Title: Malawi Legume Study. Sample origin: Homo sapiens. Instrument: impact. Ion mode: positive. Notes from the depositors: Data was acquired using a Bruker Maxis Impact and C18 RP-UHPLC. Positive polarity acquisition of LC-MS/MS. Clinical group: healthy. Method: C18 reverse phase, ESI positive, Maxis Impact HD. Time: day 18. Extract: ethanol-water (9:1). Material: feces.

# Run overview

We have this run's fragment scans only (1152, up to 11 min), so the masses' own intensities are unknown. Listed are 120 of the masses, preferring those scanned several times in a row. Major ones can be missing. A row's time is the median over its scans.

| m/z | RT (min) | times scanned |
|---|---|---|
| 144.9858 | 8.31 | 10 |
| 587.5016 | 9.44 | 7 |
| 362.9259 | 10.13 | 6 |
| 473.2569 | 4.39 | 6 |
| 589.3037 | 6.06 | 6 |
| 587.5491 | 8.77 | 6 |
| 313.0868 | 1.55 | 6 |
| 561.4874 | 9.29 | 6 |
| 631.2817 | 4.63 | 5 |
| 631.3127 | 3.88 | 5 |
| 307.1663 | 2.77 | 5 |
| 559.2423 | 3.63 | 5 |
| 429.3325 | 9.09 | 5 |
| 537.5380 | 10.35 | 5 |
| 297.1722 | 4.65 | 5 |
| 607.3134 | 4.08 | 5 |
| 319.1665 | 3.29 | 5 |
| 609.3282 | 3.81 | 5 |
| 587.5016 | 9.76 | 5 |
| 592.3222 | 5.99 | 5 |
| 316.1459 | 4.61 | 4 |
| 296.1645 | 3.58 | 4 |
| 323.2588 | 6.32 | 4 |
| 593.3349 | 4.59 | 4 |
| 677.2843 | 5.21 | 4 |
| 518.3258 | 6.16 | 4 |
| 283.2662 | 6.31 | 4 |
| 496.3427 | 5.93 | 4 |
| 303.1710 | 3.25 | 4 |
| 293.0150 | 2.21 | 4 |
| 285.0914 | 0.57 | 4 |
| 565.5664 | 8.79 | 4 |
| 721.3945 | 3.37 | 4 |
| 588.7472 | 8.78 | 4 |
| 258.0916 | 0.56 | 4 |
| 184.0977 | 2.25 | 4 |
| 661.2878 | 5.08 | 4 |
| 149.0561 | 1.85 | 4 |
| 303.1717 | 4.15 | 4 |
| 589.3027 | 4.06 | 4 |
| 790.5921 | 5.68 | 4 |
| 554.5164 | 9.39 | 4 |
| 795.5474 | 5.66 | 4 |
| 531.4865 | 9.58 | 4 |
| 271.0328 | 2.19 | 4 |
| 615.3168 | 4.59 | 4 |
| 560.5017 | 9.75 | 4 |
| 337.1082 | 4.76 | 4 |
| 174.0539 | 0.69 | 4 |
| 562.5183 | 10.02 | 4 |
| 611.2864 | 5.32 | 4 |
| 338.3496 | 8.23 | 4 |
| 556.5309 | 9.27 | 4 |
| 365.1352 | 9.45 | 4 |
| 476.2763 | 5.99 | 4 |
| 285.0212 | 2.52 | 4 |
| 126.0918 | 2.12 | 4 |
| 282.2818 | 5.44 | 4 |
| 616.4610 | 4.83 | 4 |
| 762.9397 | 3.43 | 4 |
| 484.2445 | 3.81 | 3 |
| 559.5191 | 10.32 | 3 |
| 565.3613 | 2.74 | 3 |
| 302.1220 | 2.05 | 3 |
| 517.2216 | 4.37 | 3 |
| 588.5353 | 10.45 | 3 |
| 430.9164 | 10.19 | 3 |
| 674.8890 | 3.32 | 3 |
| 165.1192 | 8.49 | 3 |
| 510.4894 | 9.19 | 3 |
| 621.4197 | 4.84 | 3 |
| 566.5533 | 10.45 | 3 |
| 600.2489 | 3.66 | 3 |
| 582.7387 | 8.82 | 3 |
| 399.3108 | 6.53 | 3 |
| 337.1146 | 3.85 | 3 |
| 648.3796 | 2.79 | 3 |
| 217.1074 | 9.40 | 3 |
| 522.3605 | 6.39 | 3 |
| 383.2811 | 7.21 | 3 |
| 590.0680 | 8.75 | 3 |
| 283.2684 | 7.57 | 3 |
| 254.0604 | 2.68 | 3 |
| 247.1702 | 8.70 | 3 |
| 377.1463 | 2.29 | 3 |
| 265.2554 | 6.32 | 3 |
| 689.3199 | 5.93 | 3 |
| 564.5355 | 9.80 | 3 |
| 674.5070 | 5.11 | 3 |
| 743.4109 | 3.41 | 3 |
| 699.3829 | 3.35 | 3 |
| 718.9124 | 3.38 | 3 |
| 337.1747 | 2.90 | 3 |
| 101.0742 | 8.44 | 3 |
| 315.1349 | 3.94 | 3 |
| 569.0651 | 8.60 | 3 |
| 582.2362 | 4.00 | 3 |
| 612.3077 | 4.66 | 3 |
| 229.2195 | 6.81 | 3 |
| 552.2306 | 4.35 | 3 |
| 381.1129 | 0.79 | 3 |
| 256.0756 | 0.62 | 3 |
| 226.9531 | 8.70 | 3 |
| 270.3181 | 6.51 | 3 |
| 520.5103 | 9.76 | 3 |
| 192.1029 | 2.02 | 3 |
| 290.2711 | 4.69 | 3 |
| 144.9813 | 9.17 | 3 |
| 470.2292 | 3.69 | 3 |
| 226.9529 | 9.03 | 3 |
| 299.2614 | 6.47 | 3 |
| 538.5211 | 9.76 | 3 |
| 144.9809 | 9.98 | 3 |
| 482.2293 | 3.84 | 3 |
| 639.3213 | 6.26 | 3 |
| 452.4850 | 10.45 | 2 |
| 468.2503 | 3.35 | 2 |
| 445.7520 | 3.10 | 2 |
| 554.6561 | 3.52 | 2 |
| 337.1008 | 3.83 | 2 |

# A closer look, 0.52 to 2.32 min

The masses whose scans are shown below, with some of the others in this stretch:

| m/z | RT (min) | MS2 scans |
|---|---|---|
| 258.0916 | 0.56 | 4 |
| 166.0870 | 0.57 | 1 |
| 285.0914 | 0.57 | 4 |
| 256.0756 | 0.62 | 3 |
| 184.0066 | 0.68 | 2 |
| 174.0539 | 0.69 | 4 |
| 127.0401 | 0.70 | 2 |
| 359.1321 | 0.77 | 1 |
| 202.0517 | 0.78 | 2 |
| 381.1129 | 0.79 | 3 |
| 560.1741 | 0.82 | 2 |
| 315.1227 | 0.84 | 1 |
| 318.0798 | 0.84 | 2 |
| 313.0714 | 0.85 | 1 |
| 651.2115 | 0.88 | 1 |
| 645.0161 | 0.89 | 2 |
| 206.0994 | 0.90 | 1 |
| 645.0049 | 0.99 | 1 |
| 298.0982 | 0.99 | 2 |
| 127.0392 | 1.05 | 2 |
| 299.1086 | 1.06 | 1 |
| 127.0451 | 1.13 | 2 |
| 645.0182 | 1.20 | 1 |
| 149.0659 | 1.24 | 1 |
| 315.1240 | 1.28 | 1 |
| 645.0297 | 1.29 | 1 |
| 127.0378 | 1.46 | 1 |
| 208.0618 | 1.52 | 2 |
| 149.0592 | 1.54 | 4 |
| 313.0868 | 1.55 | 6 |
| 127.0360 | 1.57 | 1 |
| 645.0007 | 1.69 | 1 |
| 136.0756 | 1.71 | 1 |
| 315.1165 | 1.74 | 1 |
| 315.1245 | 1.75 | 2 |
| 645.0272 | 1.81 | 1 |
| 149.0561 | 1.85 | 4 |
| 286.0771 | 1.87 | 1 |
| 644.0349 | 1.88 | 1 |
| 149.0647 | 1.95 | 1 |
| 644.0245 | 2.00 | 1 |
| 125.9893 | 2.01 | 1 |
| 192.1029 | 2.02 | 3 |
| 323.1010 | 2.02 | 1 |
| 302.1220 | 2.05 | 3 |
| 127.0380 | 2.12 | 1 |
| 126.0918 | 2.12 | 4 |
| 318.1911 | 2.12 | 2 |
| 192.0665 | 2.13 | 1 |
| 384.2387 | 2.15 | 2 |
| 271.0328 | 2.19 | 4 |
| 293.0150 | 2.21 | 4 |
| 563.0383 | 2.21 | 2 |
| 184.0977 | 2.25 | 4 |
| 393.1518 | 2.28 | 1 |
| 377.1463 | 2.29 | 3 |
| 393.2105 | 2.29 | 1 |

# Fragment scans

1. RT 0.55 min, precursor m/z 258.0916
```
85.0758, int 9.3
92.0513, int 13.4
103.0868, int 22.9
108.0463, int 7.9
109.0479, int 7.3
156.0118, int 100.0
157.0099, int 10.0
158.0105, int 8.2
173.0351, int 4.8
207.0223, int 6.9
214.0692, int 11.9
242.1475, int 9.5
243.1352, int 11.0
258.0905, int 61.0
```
Ion C10H16N3O3S+, likely [M+H]+ of C10H15N3O3S; structure open. A better scan would help confirm this.
Assigned peaks: m/z 85.0758 C4H9N2+; m/z 103.0868 C4H11N2O+; m/z 156.0118 C6H6NO2S+; m/z 258.0905 precursor

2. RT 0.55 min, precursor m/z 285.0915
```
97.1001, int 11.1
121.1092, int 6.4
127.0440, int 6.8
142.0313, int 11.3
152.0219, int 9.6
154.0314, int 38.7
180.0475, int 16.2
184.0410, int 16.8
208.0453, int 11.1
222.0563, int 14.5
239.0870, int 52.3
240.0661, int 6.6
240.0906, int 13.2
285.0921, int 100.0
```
Ion formula probably C12H17N2O4S+. A better scan would help confirm this.

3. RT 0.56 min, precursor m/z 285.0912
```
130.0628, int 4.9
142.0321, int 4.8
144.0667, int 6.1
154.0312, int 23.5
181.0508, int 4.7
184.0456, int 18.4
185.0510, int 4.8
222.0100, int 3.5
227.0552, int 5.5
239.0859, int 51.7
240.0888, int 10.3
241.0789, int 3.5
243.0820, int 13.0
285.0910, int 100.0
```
Ion C12H17N2O4S+, likely [M+H]+ of C12H16N2O4S; structure open. Class: Carboxylic acids and derivatives. A better scan would help confirm this.
Assigned peaks: m/z 142.0321 C6H8NOS+; m/z 144.0667 C6H10NO3+; m/z 154.0312 C7H8NOS+; m/z 181.0508 C9H9O4+; m/z 239.0859 C11H15N2O2S+; m/z 285.0910 precursor
Structure candidates for C12H16N2O4S [M+H]+, most likely first: CC(=O)Nc1ccc(O)c(SCCC(N)C(=O)O)c1 (in silico) 0.16; none of these 0.84

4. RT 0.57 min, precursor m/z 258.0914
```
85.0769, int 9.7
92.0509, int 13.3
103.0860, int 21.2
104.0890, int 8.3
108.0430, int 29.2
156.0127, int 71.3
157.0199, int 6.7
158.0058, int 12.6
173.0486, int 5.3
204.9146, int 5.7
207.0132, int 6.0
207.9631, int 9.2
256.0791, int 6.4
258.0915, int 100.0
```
Ion C10H16N3O3S+, likely [M+H]+ of C10H15N3O3S; structure open. A better scan would help confirm this.
Assigned peaks: m/z 85.0769 C4H9N2+; m/z 103.0860 C4H11N2O+; m/z 156.0127 C6H6NO2S+; m/z 258.0915 precursor

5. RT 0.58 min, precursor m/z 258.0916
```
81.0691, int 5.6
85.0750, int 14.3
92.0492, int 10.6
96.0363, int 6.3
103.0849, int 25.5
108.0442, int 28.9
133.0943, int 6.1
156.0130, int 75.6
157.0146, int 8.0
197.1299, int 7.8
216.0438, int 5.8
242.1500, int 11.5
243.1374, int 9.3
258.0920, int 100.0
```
Composition C10H16N3O3S+; not identified further. A better scan would help confirm this.

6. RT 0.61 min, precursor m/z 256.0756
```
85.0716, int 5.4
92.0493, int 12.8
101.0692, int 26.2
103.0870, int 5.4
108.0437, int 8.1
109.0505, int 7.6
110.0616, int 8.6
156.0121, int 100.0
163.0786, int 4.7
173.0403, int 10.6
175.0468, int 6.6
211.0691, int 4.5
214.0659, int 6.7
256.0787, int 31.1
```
By mass alone: 103.0870 C4H11N2O+, 92.0493 C6H6N+. Tentative formulas, best first: C10H14N3O3S+ 0.14. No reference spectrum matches.

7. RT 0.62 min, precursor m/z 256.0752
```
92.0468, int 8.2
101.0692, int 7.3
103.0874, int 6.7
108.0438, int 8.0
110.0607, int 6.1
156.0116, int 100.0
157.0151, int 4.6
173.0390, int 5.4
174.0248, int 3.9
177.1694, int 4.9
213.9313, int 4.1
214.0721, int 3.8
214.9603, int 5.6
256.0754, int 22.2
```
Ion C10H14N3O3S+, likely [M+H]+ of C10H13N3O3S; structure open. Class: Benzene and substituted derivatives.
Assigned peaks: m/z 103.0874 C4H11N2O+; m/z 108.0438 C6H6NO+; m/z 110.0607 C6H8NO+; m/z 156.0116 C6H6NO2S+; m/z 173.0390 C6H9N2O2S+; m/z 256.0754 precursor
Structure candidates for C10H13N3O3S [M+H]+, most likely first: 4-amino-N-(5-oxopyrrolidin-3-yl)benzenesulfonamide, Nc1ccc(S(=O)(=O)NC2CNC(=O)C2)cc1 0.10; N'-(4-aminophenyl)sulfonyl-3-oxobutanimidamide, CC(=O)CC(N)=NS(=O)(=O)c1ccc(N)cc1 0.08; 4-amino-N-(5-methyl-2H-1,3-oxazol-3-yl)benzenesulfonamide, CC1=CN(NS(=O)(=O)c2ccc(N)cc2)CO1 0.04; none of these 0.78

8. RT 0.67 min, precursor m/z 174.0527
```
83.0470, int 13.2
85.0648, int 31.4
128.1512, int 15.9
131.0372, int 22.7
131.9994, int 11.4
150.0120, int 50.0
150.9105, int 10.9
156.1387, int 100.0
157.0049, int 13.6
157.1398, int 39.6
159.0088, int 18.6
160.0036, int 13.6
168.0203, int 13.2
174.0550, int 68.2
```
Ion formula probably C8H9NNaO2+. Another ion of the same compound would help confirm this.

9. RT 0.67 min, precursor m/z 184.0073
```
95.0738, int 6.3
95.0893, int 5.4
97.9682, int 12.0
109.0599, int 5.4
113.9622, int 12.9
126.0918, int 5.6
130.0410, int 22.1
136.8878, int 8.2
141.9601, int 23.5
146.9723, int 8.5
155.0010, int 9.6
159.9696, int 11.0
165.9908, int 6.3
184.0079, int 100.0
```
Losses from the precursor: C3H6 to 141.9601. No formula scored well. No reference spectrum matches.

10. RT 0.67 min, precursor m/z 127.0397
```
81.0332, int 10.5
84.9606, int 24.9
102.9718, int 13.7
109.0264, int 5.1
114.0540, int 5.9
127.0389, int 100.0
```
Ion formula probably C6H7O3+.

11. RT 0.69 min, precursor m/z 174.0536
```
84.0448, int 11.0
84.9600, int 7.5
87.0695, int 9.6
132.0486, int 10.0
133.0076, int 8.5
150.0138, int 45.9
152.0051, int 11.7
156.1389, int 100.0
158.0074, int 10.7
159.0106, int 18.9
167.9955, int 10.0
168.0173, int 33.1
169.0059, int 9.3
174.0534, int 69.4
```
Ion formula probably C8H9NNaO2+. Another ion of the same compound would help confirm this.

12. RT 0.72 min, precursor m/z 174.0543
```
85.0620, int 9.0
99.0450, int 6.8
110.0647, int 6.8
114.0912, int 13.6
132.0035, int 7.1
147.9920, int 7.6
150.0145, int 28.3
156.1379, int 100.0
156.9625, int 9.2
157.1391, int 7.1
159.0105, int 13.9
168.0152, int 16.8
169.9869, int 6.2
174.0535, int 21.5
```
Ion formula probably C8H9NNaO2+. Another ion of the same compound would help confirm this. Some main peaks are unassigned, so the spectrum may be mixed.

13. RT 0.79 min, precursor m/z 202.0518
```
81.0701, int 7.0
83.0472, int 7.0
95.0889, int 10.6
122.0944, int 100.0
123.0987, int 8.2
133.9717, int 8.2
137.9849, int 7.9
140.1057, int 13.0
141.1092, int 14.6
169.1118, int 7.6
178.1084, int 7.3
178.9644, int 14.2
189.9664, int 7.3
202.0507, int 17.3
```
[M+Na]+ of C6H13NO3S; a weak lead is Cyclamate, O=S(=O)(O)NC1CCCCC1 or something close to it.
Assigned peaks: m/z 81.0701 C6H9+; m/z 83.0472 C3H8NaO+; m/z 122.0944 C6H13NNa+; m/z 202.0507 precursor
Structure candidates for C6H13NO3S [M+Na]+, most likely first: Cyclamate, O=S(=O)(O)NC1CCCCC1 0.39; none of these 0.61

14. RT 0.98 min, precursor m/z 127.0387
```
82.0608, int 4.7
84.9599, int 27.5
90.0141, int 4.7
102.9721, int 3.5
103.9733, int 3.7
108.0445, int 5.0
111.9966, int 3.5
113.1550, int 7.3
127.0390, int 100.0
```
Ion formula probably C6H7O3+. A better scan would help confirm this.

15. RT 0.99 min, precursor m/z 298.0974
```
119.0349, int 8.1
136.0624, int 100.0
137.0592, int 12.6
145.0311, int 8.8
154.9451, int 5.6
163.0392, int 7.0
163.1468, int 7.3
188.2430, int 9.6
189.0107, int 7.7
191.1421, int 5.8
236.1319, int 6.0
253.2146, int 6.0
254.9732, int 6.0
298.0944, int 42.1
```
Tentatively 5'-methylthioadenosine, CSCC1OC(n2cnc3c(N)ncnc32)C(O)C1O (C11H15N5O3S, [M+H]+). Class: 5'-deoxyribonucleosides.
Assigned peaks: m/z 119.0349 C5H3N4+; m/z 136.0624 C5H6N5+; m/z 137.0592 C8H9O2+; m/z 145.0311 C6H9O2S+; m/z 189.0107 C9H5N2OS+; m/z 298.0944 precursor
Structure candidates for C11H15N5O3S [M+H]+, most likely first: 5'-methylthioadenosine, CSCC1OC(n2cnc3c(N)ncnc32)C(O)C1O 0.58; CSC1C(O)C(CO)OC1n1cnc2c(N)ncnc21 0.17; CC1(n2cnc3c(N)ncnc32)OC(CO)C(O)C1S 0.05; none of these 0.20

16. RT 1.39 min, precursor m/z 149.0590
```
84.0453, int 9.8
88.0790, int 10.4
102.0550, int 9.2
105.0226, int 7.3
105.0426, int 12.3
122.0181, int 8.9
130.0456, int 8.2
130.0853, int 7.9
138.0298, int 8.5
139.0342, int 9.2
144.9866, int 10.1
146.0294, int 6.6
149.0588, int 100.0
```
Ion formula probably C9H9O2+. A better scan would help confirm this.

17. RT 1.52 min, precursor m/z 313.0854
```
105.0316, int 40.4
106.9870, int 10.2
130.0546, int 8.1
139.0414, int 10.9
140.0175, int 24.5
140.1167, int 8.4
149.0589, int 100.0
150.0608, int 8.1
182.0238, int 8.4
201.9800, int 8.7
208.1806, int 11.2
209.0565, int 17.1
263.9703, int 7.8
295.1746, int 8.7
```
Likely Acetaminophen mercapturate, CC(=O)Nc1ccc(O)c(SCC(NC(C)=O)C(=O)O)c1 (C13H16N2O5S, [M+H]+). Class: Carboxylic acids and derivatives. A better scan would help confirm this.
Assigned peaks: m/z 140.0175 C6H6NOS+; m/z 149.0589 C9H9O2+; m/z 201.9800 C6H4NO5S+; m/z 209.0565 C9H9N2O4+
Structure candidates for C13H16N2O5S [M+H]+, most likely first: Acetaminophen mercapturate, CC(=O)Nc1ccc(O)c(SCC(NC(C)=O)C(=O)O)c1 0.70; none of these 0.30

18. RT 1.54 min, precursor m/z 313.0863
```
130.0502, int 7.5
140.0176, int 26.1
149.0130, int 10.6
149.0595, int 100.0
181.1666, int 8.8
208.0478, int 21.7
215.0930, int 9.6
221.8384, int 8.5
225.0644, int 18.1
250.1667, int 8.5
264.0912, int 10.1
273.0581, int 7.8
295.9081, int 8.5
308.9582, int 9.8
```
Tentatively Acetaminophen mercapturate, CC(=O)Nc1ccc(O)c(SCC(NC(C)=O)C(=O)O)c1 (C13H16N2O5S, [M+H]+). Class: Carboxylic acids and derivatives. A better scan would help confirm this.
Assigned peaks: m/z 130.0502 C5H8NO3+; m/z 140.0176 C6H6NOS+; m/z 149.0595 C9H9O2+; m/z 215.0930 C10H15O5+; m/z 225.0644 C13H9N2O2+
Structure candidates for C13H16N2O5S [M+H]+, most likely first: Acetaminophen mercapturate, CC(=O)Nc1ccc(O)c(SCC(NC(C)=O)C(=O)O)c1 0.67; none of these 0.33

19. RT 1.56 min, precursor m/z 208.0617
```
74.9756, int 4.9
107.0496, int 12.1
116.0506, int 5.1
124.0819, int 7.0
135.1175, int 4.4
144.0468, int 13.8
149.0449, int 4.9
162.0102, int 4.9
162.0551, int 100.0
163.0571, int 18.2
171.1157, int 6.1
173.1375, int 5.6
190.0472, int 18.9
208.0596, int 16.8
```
Ion formula probably C10H10NO4+. A better scan would help confirm this.
Assigned peaks: m/z 107.0496 C7H7O+; m/z 116.0506 C8H6N+; m/z 162.0551 C9H8NO2+; m/z 208.0596 precursor
Structure candidates for C10H9NO4 [M+H]+, most likely first: 2-(6-hydroxy-2-oxo-1,3-dihydroindol-3-yl)acetic acid, O=C(O)CC1C(=O)Nc2cc(O)ccc21 0.05; 2-(7-hydroxy-2-oxo-1,3-dihydroindol-3-yl)acetic acid, O=C(O)CC1C(=O)Nc2c(O)cccc21 0.05; 2-(5-hydroxy-2-oxo-1,3-dihydroindol-3-yl)acetic acid, O=C(O)CC1C(=O)Nc2ccc(O)cc21 (in silico) 0.03; none of these 0.87

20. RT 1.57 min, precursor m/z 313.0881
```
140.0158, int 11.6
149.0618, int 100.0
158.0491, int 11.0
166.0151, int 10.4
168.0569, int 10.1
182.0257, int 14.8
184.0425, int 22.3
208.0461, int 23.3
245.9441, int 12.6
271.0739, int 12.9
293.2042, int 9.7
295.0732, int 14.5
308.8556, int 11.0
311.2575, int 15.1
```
Ion formula probably C13H17N2O5S+. A better scan would help confirm this.

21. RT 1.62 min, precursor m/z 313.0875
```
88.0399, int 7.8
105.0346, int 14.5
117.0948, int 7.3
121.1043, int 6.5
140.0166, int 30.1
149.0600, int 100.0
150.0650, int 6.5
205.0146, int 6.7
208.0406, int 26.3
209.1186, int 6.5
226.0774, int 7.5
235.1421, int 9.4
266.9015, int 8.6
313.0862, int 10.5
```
Tentatively Acetaminophen mercapturate, CC(=O)Nc1ccc(O)c(SCC(NC(C)=O)C(=O)O)c1 (C13H16N2O5S, [M+H]+). Class: Carboxylic acids and derivatives. A better scan would help confirm this.
Assigned peaks: m/z 88.0399 C3H6NO2+; m/z 105.0346 C7H5O+; m/z 140.0166 C6H6NOS+; m/z 149.0600 C9H9O2+; m/z 209.1186 C12H17O3+; m/z 313.0862 precursor
Structure candidates for C13H16N2O5S [M+H]+, most likely first: Acetaminophen mercapturate, CC(=O)Nc1ccc(O)c(SCC(NC(C)=O)C(=O)O)c1 0.60; none of these 0.40

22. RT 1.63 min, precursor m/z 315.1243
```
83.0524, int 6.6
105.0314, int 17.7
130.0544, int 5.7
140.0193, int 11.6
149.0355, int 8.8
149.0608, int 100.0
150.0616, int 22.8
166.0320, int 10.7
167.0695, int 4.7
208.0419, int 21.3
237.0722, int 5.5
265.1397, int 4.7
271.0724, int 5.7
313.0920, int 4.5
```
Likely Diethylene glycol dibenzoate, O=C(OCCOCCOC(=O)c1ccccc1)c1ccccc1 (C18H18O5, [M+H]+). A better scan would help confirm this.
Assigned peaks: m/z 149.0608 C9H9O2+ (*CCOC(=O)c1ccccc1); m/z 167.0695 C9H11O3+ (*OCCOC(=O)c1ccccc1)
Structure candidates for C18H18O5 [M+H]+, most likely first: Diethylene glycol dibenzoate, O=C(OCCOCCOC(=O)c1ccccc1)c1ccccc1 0.80; none of these 0.20

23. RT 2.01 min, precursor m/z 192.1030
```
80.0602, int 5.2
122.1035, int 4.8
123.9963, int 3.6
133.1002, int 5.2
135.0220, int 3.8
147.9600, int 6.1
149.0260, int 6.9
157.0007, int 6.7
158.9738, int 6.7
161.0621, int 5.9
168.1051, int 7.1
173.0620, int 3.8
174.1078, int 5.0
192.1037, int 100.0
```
Ion formula probably C11H14NO2+. A better scan would help confirm this.

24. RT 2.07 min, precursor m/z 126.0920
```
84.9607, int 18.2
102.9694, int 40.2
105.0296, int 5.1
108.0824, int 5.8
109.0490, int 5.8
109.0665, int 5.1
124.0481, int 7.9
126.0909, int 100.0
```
Ion formula probably C7H12NO+.

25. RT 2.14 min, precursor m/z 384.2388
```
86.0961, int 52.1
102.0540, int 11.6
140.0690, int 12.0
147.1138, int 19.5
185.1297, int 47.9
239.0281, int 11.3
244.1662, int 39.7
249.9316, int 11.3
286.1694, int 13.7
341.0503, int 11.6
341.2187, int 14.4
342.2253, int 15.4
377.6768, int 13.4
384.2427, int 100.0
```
By mass alone: 102.0540 C4H8NO2+, 86.0961 C5H12N+. No formula scored well. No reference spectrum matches.

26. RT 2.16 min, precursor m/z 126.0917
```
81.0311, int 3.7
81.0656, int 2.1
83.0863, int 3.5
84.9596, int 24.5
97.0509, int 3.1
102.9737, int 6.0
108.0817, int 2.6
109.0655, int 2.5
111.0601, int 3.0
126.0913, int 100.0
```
Ion formula probably C7H12NO+.

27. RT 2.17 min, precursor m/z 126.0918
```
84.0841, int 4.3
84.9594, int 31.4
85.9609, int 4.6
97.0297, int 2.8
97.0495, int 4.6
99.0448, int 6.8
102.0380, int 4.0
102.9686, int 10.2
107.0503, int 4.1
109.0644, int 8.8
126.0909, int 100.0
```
Ion formula probably C7H12NO+. A better scan would help confirm this.

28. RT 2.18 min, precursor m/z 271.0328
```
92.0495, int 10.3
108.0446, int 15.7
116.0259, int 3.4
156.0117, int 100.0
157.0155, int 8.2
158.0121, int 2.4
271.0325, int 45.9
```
Neutral formula C9H10N4O2S2 ([M+H]+); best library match sulfamethizole, SMILES Cc1nnc(NS(=O)(=O)c2ccc(N)cc2)s1. (Benzenoids > Benzene and substituted derivatives).
Assigned peaks: m/z 92.0495 C6H6N+ (*c1ccc(N)cc1); m/z 108.0446 C6H6NO+; m/z 156.0117 C6H6NO2S+ (*S(=O)(=O)c1ccc(N)cc1); m/z 271.0325 precursor

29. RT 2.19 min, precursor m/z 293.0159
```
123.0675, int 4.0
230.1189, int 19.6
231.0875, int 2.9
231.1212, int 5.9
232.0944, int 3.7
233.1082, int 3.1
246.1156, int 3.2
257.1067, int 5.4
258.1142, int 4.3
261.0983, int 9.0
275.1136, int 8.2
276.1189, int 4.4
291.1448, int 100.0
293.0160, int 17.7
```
Appears at about the same time as scan 28, and together they fit one molecule, C9H10N4O2S2, as [M+H]+ there and [M+Na]+ here. So this ion is probably C9H10N4NaO2S2+.

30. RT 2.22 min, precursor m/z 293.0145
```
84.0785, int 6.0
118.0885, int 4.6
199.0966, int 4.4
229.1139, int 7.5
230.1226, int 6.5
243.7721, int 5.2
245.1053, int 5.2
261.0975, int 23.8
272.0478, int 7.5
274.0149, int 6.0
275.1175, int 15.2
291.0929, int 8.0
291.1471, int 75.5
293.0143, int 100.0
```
Comes out with scan 28, and together they fit one molecule, C9H10N4O2S2, as [M+H]+ there and [M+Na]+ here. That would make the ion C9H10N4NaO2S2+.

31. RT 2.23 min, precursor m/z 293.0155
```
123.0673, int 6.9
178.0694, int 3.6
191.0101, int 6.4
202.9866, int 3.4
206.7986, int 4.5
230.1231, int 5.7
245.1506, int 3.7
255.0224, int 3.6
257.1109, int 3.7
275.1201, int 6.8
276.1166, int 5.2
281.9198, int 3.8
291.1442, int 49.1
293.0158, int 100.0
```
Appears at about the same time as scan 28, and the two masses fit one molecule, C9H10N4O2S2, as [M+H]+ there and [M+Na]+ here. That would make the ion C9H10N4NaO2S2+.

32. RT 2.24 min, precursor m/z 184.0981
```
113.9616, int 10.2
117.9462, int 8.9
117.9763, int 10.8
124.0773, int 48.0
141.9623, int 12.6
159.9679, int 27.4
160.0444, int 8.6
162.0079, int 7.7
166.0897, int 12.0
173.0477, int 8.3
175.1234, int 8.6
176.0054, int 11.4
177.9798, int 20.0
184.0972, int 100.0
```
Composition C9H14NO3+; not identified further. A better scan would help confirm this. Some main peaks are unassigned, so the spectrum may be mixed.

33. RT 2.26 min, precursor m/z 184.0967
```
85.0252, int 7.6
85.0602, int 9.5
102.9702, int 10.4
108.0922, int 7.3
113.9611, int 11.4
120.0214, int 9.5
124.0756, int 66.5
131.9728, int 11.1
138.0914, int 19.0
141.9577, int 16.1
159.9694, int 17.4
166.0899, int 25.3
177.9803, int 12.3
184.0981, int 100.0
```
Ion C9H14NO3+, likely [M+H]+ of C9H13NO3; structure open.

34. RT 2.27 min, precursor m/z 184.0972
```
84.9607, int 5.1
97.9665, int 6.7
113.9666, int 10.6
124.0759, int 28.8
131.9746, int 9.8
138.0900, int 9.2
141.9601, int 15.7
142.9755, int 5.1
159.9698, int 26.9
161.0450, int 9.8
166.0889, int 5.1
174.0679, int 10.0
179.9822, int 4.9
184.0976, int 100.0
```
Ion C9H14NO3+, likely [M+H]+ of C9H13NO3; structure open.

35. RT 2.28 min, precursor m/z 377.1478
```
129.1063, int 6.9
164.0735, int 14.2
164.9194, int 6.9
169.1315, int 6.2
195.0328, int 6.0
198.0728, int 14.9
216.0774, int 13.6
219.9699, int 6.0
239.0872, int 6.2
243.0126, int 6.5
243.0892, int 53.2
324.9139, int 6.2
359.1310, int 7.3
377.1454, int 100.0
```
Tentatively Riboflavin, Cc1cc2nc3c(=O)[nH]c(=O)nc-3n(CC(O)C(O)C(O)CO)c2cc1C (C17H20N4O6, [M+H]+).
Assigned peaks: m/z 198.0728 C4H12N3O6+; m/z 216.0774 C11H10N3O2+; m/z 377.1454 precursor
Structure candidates for C17H20N4O6 [M+H]+, most likely first: Riboflavin, Cc1cc2nc3c(=O)[nH]c(=O)nc-3n(CC(O)C(O)C(O)CO)c2cc1C 0.58; none of these 0.42

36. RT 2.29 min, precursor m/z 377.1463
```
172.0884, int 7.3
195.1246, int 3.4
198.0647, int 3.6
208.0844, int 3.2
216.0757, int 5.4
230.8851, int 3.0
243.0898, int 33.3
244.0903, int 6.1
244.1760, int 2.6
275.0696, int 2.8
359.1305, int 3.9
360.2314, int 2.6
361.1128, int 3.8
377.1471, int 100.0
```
Likely Riboflavin, Cc1cc2nc3c(=O)[nH]c(=O)nc-3n(CC(O)C(O)C(O)CO)c2cc1C (C17H20N4O6, [M+H]+). Class: Pteridines and derivatives.
Assigned peaks: m/z 195.1246 C9H15N4O+; m/z 216.0757 C11H10N3O2+; m/z 361.1128 C16H17N4O6+; m/z 377.1471 precursor
Structure candidates for C17H20N4O6 [M+H]+, most likely first: Riboflavin, Cc1cc2nc3c(=O)[nH]c(=O)nc-3n(CC(O)C(O)C(O)CO)c2cc1C 0.78; Cc1cc2nc3[nH]c(=O)n(CC(O)C(O)C(O)CO)c(=O)c3nc2cc1C 0.08; Cc1ccc2c(nc3c(=O)[nH]c(=O)nc-3n2CC(O)C(O)C(O)CO)c1C 0.05; none of these 0.09

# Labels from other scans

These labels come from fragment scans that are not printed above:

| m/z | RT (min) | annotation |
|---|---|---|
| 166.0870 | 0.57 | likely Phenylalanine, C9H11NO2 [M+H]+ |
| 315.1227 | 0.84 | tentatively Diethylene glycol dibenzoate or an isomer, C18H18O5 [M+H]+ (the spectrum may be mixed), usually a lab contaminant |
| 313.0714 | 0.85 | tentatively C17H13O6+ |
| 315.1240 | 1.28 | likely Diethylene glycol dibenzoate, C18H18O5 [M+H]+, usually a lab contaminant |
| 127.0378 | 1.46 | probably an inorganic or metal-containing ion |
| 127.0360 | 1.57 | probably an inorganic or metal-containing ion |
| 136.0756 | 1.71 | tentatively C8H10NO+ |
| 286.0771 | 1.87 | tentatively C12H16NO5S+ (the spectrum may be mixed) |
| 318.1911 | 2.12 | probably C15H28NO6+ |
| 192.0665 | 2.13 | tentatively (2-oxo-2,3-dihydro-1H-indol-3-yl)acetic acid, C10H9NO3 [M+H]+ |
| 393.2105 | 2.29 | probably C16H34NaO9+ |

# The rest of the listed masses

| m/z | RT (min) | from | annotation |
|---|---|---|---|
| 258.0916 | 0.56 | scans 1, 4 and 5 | probably C10H15N3O3S [M+H]+ |
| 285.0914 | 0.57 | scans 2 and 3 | probably C12H16N2O4S [M+H]+ |
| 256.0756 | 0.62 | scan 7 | probably C10H13N3O3S [M+H]+ |
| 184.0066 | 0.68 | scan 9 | no label |
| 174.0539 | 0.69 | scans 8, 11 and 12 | tentatively C8H9NNaO2+ |
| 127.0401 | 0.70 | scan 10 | tentatively C6H7O3+ |
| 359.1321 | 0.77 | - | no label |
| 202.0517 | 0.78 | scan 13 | tentatively Cyclamate or an isomer, C6H13NO3S [M+Na]+ |
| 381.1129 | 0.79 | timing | probably [2M+Na]+ of the molecule that gives 202.0517 (tentatively Cyclamate or an isomer) |
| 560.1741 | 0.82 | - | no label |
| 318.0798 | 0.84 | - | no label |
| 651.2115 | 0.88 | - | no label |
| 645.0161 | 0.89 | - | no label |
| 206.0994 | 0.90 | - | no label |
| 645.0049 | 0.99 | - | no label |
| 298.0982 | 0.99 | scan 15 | tentatively 5'-methylthioadenosine, C11H15N5O3S [M+H]+ |
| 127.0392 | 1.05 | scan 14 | tentatively C6H7O3+ |
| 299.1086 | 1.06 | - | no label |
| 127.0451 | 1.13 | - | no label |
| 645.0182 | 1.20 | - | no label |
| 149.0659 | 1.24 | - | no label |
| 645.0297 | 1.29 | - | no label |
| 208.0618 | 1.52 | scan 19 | tentatively C10H10NO4+ |
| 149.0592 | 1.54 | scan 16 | tentatively C9H9O2+ |
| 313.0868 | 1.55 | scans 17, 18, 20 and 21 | likely Acetaminophen mercapturate, C13H16N2O5S [M+H]+ |
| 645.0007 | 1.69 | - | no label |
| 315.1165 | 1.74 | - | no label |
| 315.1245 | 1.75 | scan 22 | likely Diethylene glycol dibenzoate, C18H18O5 [M+H]+, usually a lab contaminant |
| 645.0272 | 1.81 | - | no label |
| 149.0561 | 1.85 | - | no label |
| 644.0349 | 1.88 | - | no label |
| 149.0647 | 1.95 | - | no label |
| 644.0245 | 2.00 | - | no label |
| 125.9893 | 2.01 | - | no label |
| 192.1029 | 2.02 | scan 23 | tentatively C11H14NO2+ |
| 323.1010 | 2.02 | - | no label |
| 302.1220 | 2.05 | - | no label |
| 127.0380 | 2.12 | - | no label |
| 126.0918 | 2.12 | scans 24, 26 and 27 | tentatively C7H12NO+ |
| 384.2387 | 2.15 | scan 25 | no label |
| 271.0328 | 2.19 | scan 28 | putatively sulfamethizole, C9H10N4O2S2 [M+H]+, often an added standard |
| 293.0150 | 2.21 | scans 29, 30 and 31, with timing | probably [M+Na]+ of the molecule that gives 271.0328 (putatively sulfamethizole), often an added standard |
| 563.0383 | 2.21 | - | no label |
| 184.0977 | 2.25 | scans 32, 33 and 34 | probably C9H13NO3 [M+H]+ |
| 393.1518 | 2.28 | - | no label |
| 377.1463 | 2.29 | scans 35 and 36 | likely Riboflavin, C17H20N4O6 [M+H]+ |

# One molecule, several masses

- At 0.78 min, 2 masses probably come from one molecule, tentatively Cyclamate or an isomer (C6H13NO3S): 202.0517 [M+Na]+ and 381.1129 [2M+Na]+.
- At 2.19 min, 2 masses probably come from one molecule, putatively sulfamethizole (C9H10N4O2S2), often an added standard: 271.0328 [M+H]+ and 293.0150 [M+Na]+.